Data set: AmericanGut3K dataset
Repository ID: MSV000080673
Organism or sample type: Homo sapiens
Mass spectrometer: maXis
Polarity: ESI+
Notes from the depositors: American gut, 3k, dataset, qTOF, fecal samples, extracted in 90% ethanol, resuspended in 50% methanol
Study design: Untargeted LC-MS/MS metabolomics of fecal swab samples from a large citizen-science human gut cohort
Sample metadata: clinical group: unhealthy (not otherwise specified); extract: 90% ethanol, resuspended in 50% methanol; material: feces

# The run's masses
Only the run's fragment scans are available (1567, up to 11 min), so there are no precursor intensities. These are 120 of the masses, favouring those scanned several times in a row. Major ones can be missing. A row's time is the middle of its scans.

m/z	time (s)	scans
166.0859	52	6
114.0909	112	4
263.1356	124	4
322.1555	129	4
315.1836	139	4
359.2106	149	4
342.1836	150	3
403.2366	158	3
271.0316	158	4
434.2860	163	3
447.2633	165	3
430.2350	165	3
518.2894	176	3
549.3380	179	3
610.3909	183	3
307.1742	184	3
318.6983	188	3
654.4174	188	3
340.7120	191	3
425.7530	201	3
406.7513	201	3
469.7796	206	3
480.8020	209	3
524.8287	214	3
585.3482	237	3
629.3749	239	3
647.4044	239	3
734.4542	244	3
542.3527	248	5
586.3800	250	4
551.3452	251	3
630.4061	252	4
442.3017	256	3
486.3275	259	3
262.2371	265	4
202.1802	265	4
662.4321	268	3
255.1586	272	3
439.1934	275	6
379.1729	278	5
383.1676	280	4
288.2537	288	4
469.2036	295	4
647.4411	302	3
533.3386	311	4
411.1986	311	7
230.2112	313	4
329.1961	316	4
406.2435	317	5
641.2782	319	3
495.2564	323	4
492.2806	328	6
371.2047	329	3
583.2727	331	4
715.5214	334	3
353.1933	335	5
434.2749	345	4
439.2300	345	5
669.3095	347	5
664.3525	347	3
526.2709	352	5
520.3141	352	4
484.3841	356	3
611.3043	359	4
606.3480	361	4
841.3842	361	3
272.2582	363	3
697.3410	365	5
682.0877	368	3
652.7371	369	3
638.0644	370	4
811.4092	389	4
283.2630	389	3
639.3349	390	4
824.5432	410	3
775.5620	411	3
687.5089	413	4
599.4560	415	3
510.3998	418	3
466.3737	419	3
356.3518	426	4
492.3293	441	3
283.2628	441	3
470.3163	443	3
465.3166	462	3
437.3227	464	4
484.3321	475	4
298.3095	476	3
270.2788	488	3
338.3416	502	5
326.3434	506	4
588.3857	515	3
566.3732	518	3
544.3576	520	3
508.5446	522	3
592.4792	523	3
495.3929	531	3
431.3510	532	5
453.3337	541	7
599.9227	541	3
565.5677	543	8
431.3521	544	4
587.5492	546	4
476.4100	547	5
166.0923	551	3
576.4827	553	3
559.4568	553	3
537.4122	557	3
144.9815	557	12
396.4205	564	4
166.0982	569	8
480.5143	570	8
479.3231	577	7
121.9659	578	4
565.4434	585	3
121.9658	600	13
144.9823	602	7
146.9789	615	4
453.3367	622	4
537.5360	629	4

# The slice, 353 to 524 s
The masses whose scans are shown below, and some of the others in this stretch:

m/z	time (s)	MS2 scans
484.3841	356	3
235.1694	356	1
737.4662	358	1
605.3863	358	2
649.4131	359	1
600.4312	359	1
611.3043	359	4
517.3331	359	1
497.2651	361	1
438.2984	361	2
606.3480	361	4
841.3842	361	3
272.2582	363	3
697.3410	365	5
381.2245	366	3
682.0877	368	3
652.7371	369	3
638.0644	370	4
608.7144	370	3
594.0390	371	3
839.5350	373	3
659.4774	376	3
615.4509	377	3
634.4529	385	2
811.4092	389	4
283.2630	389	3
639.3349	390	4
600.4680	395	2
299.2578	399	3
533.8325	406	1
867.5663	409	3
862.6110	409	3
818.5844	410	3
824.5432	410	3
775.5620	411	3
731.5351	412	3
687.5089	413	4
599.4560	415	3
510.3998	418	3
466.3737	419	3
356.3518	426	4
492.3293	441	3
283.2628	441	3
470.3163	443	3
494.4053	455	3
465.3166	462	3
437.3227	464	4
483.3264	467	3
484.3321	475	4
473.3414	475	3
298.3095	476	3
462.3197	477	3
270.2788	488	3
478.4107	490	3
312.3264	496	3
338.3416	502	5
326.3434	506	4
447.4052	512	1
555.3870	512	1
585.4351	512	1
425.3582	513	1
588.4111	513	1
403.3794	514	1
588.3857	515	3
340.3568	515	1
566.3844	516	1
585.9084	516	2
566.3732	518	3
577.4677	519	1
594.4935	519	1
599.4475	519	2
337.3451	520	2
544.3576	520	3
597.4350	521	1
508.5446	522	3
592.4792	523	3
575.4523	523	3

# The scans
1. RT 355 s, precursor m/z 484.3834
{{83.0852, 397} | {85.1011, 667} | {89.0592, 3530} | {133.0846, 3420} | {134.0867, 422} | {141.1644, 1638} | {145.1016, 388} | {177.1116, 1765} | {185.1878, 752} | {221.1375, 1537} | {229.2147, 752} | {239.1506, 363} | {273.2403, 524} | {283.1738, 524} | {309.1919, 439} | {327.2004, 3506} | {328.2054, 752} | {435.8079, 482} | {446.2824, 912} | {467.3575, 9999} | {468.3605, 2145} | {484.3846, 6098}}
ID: Mass differences fit NH3 to 467.3575. Fragment formulas: 467.3575 C24H51O8+, 327.2004 C14H31O8+, 133.0846 C6H13O3+, 89.0592 C4H9O2+. Tentatively CCCCCCCCCCOCCOCCOCCOCCOCCOCCOCCO or a related isomer (C24H50O8, [M+NH4]+). (p = 0.57) Likely class: Organooxygen compounds.

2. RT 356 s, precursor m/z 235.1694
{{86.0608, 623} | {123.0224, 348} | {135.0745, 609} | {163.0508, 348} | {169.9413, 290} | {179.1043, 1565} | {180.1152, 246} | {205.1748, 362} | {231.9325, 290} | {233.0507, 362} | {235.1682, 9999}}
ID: Ion formula probably C15H23O2+.

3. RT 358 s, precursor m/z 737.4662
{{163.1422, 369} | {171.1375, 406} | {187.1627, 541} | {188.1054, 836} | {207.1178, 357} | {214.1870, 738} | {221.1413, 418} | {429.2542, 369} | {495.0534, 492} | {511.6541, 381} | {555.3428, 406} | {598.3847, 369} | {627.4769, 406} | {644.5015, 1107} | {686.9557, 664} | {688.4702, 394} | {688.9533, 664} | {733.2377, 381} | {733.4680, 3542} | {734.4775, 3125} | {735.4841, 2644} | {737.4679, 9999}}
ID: Unknown.

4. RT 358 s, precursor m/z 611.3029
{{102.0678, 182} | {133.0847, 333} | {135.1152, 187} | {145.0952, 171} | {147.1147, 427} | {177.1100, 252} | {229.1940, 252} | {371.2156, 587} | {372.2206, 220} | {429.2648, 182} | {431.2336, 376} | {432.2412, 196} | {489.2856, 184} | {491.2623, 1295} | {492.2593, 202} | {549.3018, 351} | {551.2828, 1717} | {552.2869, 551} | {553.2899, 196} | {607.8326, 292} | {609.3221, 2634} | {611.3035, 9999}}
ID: Mass differences fit C2H4O2 to 551.2828. Ion formula probably C29H48NaO12+. A better scan would help confirm this.

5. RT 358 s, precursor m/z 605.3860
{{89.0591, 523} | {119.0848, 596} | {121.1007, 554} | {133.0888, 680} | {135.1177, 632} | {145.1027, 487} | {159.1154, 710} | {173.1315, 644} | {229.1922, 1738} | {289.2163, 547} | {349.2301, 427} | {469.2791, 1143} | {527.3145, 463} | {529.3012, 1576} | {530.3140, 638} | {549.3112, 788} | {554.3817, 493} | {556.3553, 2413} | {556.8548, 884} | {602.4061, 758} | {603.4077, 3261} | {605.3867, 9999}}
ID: Ion formula probably C29H58NaO11+. Another ion of the same compound would help confirm this.

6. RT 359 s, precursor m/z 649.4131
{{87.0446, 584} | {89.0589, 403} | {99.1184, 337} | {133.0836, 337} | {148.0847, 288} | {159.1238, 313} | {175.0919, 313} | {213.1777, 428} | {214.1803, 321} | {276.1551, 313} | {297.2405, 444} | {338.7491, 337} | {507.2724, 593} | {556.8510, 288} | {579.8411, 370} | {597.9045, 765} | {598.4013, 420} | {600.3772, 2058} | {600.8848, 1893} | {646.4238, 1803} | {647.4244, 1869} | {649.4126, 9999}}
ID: Ion formula probably C31H62NaO12+. Another ion of the same compound would help confirm this.

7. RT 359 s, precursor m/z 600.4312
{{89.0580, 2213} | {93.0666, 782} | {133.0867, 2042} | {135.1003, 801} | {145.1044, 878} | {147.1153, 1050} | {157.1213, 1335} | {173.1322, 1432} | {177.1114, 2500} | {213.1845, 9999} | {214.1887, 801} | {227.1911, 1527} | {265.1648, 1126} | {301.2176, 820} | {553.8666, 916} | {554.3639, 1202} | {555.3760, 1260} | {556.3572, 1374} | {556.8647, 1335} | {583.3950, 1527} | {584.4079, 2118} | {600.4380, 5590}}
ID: By mass alone: 173.1322 C13H17+, 135.1003 C6H15O3+, 133.0867 C6H13O3+. Commonly read as 133.0867 (polyethylene glycol unit), though other structures fit.

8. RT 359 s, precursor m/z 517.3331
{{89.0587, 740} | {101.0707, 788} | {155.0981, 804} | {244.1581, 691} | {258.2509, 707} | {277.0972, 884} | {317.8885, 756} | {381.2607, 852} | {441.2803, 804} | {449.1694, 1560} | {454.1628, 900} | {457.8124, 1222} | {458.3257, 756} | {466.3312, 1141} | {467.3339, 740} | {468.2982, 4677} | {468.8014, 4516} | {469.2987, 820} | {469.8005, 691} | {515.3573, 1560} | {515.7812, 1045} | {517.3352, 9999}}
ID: By mass alone: 101.0707 C4H9N2O+, 89.0587 C4H9O2+. Commonly read as 89.0587 (polyethylene glycol unit), though other structures fit.

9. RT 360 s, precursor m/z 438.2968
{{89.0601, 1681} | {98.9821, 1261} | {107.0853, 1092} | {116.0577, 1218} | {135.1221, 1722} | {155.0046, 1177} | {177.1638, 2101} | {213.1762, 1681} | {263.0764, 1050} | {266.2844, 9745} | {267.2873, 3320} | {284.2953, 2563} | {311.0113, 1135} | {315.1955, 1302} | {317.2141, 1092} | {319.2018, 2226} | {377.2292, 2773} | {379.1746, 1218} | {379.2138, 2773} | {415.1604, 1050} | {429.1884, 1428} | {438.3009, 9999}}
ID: By mass alone: 107.0853 C8H11+, 89.0601 C4H9O2+. Commonly read as 89.0601 (polyethylene glycol unit), though other structures fit.

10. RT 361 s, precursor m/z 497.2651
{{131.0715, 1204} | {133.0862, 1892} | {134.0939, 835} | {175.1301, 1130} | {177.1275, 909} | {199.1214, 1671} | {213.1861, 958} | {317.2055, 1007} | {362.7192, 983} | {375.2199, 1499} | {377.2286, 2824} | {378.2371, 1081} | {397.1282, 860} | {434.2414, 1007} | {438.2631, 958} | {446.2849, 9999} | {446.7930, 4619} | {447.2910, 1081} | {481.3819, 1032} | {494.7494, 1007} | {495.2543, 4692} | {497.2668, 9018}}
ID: By mass alone: 133.0862 C6H13O3+. Commonly read as 133.0862 (polyethylene glycol unit), though other structures fit.

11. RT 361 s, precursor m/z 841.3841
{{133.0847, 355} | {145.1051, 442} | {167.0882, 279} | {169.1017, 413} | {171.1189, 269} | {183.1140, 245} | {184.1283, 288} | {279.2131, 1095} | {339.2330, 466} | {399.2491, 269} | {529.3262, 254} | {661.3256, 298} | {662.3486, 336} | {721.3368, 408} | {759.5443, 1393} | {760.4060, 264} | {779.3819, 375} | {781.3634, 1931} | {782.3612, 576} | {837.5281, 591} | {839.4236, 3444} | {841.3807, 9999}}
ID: Mass differences fit C2H4O2 to 781.3634. Ion formula probably C41H54N8NaO10+. A better scan would help confirm this.

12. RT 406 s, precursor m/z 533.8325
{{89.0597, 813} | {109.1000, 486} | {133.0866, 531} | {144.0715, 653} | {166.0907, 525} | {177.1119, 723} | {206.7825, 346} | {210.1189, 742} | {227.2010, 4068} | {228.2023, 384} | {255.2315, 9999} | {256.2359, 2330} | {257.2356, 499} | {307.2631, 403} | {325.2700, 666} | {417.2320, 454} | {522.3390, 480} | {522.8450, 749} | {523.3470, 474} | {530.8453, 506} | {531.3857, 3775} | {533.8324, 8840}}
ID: By mass alone: 133.0866 C6H13O3+, 89.0597 C4H9O2+.

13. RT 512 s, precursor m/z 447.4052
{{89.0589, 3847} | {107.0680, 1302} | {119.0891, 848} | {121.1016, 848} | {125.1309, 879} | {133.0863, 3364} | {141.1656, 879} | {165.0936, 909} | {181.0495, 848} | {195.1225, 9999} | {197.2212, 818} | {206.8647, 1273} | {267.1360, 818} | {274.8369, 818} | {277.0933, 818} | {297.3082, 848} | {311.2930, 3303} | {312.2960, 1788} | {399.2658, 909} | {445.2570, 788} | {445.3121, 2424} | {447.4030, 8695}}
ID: Tentatively 2-[2-[2-(2-octadecoxyethoxy)ethoxy]ethoxy]ethanol, CCCCCCCCCCCCCCCCCCOCCOCCOCCOCCO or a related isomer (C26H54O5, [M+H]+). A better scan would help confirm this. (p = 0.63)

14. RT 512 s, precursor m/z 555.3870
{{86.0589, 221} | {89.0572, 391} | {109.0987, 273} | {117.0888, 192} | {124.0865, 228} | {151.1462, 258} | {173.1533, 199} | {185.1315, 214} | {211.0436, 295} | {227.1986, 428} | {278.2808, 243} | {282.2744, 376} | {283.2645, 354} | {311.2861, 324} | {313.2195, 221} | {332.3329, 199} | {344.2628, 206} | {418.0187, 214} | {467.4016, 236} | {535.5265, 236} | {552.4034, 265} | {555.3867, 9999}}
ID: Ion formula C29H56NaO8+; adduct and structure open. Another ion of the same compound would help confirm this.

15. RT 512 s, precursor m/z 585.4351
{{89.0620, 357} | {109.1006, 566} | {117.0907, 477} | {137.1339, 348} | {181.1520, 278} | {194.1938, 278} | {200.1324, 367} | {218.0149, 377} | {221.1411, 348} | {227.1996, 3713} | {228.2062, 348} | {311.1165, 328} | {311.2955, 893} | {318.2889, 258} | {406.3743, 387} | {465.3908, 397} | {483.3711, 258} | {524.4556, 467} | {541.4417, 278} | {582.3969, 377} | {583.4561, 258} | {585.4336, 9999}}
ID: Ion formula probably C33H61O8+. A better scan would help confirm this. (p = 0.77)

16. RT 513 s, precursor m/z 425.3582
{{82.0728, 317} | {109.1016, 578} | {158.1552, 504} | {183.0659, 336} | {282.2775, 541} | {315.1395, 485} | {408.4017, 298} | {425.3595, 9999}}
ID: Ion formula probably C24H50NaO4+. Another ion of the same compound would help confirm this.

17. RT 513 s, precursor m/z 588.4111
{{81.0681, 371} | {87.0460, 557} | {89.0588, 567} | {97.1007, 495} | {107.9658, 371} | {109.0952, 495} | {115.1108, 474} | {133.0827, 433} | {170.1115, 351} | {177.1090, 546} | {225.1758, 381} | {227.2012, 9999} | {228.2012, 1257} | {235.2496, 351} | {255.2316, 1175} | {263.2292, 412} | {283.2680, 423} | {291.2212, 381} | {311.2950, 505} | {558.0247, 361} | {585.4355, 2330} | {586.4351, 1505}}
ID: Ion formula probably C31H58NO9+. A better scan would help confirm this. (p = 0.79)

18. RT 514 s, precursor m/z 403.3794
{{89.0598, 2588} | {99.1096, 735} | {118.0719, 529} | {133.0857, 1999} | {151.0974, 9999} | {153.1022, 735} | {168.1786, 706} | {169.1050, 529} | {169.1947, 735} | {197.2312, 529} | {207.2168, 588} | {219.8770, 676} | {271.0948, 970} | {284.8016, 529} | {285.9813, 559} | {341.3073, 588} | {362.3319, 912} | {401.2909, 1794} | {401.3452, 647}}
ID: Ion formula probably C24H51O4+.

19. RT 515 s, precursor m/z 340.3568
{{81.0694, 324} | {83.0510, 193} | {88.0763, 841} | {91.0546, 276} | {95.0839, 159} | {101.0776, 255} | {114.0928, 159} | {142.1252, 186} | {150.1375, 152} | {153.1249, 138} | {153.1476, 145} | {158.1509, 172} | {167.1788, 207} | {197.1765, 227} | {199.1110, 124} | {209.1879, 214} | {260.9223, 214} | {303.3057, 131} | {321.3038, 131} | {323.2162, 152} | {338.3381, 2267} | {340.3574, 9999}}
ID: Fragment formulas: 167.1788 C12H23+, 88.0763 C4H10NO+, 81.0694 C6H9+. Ion formula probably C22H46NO+.

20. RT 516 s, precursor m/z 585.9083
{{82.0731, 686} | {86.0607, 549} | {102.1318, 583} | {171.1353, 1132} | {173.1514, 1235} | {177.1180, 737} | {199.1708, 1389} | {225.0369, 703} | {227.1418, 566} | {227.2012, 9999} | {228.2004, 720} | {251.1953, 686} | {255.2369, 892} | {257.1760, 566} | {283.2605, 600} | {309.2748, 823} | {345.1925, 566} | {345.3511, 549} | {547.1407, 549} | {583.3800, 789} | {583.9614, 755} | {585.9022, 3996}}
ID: By mass alone: 86.0607 C4H8NO+.

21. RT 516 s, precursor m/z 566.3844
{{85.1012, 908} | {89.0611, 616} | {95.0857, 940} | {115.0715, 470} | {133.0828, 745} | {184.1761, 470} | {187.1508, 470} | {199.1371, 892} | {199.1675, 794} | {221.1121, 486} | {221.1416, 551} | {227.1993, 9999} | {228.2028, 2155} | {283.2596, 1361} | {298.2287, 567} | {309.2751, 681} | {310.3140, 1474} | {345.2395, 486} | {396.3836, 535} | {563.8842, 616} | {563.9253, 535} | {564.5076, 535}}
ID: Ion formula probably C28H57NO8P+. A better scan would help confirm this. (p = 0.79)

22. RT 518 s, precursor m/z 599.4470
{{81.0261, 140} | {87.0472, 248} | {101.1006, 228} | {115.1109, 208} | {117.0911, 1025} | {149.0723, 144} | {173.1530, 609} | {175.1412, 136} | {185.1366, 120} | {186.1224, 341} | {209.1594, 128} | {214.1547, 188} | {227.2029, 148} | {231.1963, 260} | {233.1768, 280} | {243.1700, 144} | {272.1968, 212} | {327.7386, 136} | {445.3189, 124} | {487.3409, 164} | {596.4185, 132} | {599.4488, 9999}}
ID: Ion formula probably C34H63O8+. A better scan would help confirm this.

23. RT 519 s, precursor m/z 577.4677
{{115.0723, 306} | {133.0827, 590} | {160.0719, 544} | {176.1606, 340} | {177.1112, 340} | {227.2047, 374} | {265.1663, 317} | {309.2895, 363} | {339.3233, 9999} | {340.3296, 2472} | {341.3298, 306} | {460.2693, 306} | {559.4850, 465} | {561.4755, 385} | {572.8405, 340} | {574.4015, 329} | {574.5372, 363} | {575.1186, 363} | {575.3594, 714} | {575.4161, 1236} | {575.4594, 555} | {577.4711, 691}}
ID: Ion formula probably C32H65O8+. (p = 0.57).
Candidates for C32H64O8 [M+H]+, with the chance of each:
  CCCCCCCCCCCCCCCCCC(=O)OCCCCOCCOCCOCCOCCOCCO (0.19)
  CCCCCCCCC=CCCCCCCCCOCCOCCOCCOCCOCCOCCOCCO (0.04)
  other (0.77)

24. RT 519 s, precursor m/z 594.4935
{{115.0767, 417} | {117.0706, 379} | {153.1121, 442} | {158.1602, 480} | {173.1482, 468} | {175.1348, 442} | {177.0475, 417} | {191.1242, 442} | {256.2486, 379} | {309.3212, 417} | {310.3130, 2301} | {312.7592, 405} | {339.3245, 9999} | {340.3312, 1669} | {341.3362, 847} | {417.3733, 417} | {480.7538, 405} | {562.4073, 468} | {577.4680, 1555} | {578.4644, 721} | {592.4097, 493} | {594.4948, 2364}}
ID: Mass differences fit NH3 to 577.4680. Ion formula probably C32H68NO8+. Another ion of the same compound would help confirm this. Some main peaks are unassigned, so the spectrum may be mixed.

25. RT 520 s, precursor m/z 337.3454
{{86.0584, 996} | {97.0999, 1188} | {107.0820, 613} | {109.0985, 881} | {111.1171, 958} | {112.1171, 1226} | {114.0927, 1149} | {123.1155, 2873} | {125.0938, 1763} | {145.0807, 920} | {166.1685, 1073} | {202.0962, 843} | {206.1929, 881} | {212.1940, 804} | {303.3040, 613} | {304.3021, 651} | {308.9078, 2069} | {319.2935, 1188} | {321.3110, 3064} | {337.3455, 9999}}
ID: Ion formula C23H45O+; adduct and structure open. A better scan would help confirm this.

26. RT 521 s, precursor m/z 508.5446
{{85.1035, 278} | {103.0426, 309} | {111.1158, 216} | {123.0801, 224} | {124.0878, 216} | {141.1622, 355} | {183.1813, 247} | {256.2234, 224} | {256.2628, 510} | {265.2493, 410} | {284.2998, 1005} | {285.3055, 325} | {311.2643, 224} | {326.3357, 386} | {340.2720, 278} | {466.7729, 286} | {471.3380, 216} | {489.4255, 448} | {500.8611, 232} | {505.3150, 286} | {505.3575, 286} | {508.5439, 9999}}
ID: Ion formula probably C34H70NO+. A better scan would help confirm this.

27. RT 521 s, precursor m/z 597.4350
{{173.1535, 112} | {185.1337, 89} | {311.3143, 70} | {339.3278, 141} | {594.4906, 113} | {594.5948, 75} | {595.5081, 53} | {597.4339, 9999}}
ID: Ion formula probably C32H62NaO8+. Another ion of the same compound would help confirm this.

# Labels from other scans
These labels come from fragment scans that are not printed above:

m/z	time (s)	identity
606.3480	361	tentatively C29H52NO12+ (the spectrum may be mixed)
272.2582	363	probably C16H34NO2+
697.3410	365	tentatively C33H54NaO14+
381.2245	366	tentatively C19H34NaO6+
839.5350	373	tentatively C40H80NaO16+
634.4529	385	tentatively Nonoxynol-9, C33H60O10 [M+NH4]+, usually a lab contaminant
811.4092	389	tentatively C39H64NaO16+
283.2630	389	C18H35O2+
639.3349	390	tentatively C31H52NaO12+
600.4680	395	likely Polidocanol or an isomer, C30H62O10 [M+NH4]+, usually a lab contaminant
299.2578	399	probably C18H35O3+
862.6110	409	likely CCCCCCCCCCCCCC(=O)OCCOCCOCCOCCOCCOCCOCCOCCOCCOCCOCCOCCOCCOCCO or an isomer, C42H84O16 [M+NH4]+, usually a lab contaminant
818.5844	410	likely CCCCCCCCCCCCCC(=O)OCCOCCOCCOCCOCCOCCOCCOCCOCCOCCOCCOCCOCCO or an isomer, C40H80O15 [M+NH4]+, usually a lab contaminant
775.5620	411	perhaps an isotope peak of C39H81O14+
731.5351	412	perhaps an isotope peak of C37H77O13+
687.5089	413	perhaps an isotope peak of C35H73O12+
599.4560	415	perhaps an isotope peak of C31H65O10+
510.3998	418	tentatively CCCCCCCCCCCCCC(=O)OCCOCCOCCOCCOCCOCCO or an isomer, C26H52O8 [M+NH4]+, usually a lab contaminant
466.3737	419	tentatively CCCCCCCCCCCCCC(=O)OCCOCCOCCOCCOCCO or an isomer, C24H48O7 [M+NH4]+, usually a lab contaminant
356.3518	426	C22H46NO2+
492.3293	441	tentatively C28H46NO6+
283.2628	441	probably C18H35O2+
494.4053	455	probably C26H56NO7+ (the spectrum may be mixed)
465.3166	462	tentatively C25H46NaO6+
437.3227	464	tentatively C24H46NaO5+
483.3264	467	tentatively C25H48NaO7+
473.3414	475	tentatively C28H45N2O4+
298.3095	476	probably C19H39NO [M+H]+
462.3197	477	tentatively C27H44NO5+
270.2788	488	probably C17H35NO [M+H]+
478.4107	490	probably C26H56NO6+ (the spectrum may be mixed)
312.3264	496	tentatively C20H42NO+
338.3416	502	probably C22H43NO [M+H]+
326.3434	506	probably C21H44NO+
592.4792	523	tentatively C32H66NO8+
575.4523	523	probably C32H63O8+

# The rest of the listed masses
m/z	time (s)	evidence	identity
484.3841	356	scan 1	tentatively CCCCCCCCCCOCCOCCOCCOCCOCCOCCOCCO or an isomer, C24H50O8 [M+NH4]+, usually a lab contaminant
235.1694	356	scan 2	tentatively C15H23O2+
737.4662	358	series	likely a PEG-type polymer or detergent, one of a series 44.026 Da apart in neutral mass
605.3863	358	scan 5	tentatively C29H58NaO11+, in a PEG-type series, so probably a contaminant
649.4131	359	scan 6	tentatively C31H62NaO12+, in a PEG-type series, so probably a contaminant
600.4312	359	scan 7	unknown
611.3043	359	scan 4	tentatively C29H48NaO12+
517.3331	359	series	likely a PEG-type polymer or detergent, one of a series 44.026 Da apart in neutral mass
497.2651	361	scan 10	unknown
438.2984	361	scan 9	unknown
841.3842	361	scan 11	tentatively C41H54N8NaO10+
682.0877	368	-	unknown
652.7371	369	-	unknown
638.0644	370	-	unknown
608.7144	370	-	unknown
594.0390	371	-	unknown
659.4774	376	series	likely a PEG-type polymer or detergent, one of a series 44.026 Da apart in neutral mass
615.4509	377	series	likely a PEG-type polymer or detergent, one of a series 44.026 Da apart in neutral mass
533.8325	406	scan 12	unknown
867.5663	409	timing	probably [M+Na]+ of the molecule that gives 862.6110 (C42H84O16), usually a lab contaminant
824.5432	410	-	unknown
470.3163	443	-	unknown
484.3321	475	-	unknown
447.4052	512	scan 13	tentatively 2-[2-[2-(2-octadecoxyethoxy)ethoxy]ethoxy]ethanol or an isomer, C26H54O5 [M+H]+, usually a lab contaminant
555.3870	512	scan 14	probably C29H56NaO8+
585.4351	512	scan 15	tentatively C33H61O8+
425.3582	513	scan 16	tentatively C24H50NaO4+
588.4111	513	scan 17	tentatively C31H58NO9+
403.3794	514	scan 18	tentatively C24H51O4+
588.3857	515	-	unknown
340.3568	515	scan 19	tentatively C22H46NO+
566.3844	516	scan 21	tentatively C28H57NO8P+
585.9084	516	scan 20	unknown
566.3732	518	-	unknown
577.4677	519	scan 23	tentatively C32H65O8+
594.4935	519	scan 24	tentatively C32H68NO8+ (the spectrum may be mixed)
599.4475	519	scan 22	tentatively C34H63O8+
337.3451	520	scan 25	probably C23H45O+
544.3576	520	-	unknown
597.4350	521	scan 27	tentatively C32H62NaO8+
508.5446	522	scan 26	tentatively C34H70NO+

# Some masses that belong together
- At 409 s, 2 masses probably come from one molecule, likely CCCCCCCCCCCCCC(=O)OCCOCCOCCOCCOCCOCCOCCOCCOCCOCCOCCOCCOCCOCCO or an isomer (C42H84O16), usually a lab contaminant: 862.6110 [M+NH4]+ and 867.5663 [M+Na]+.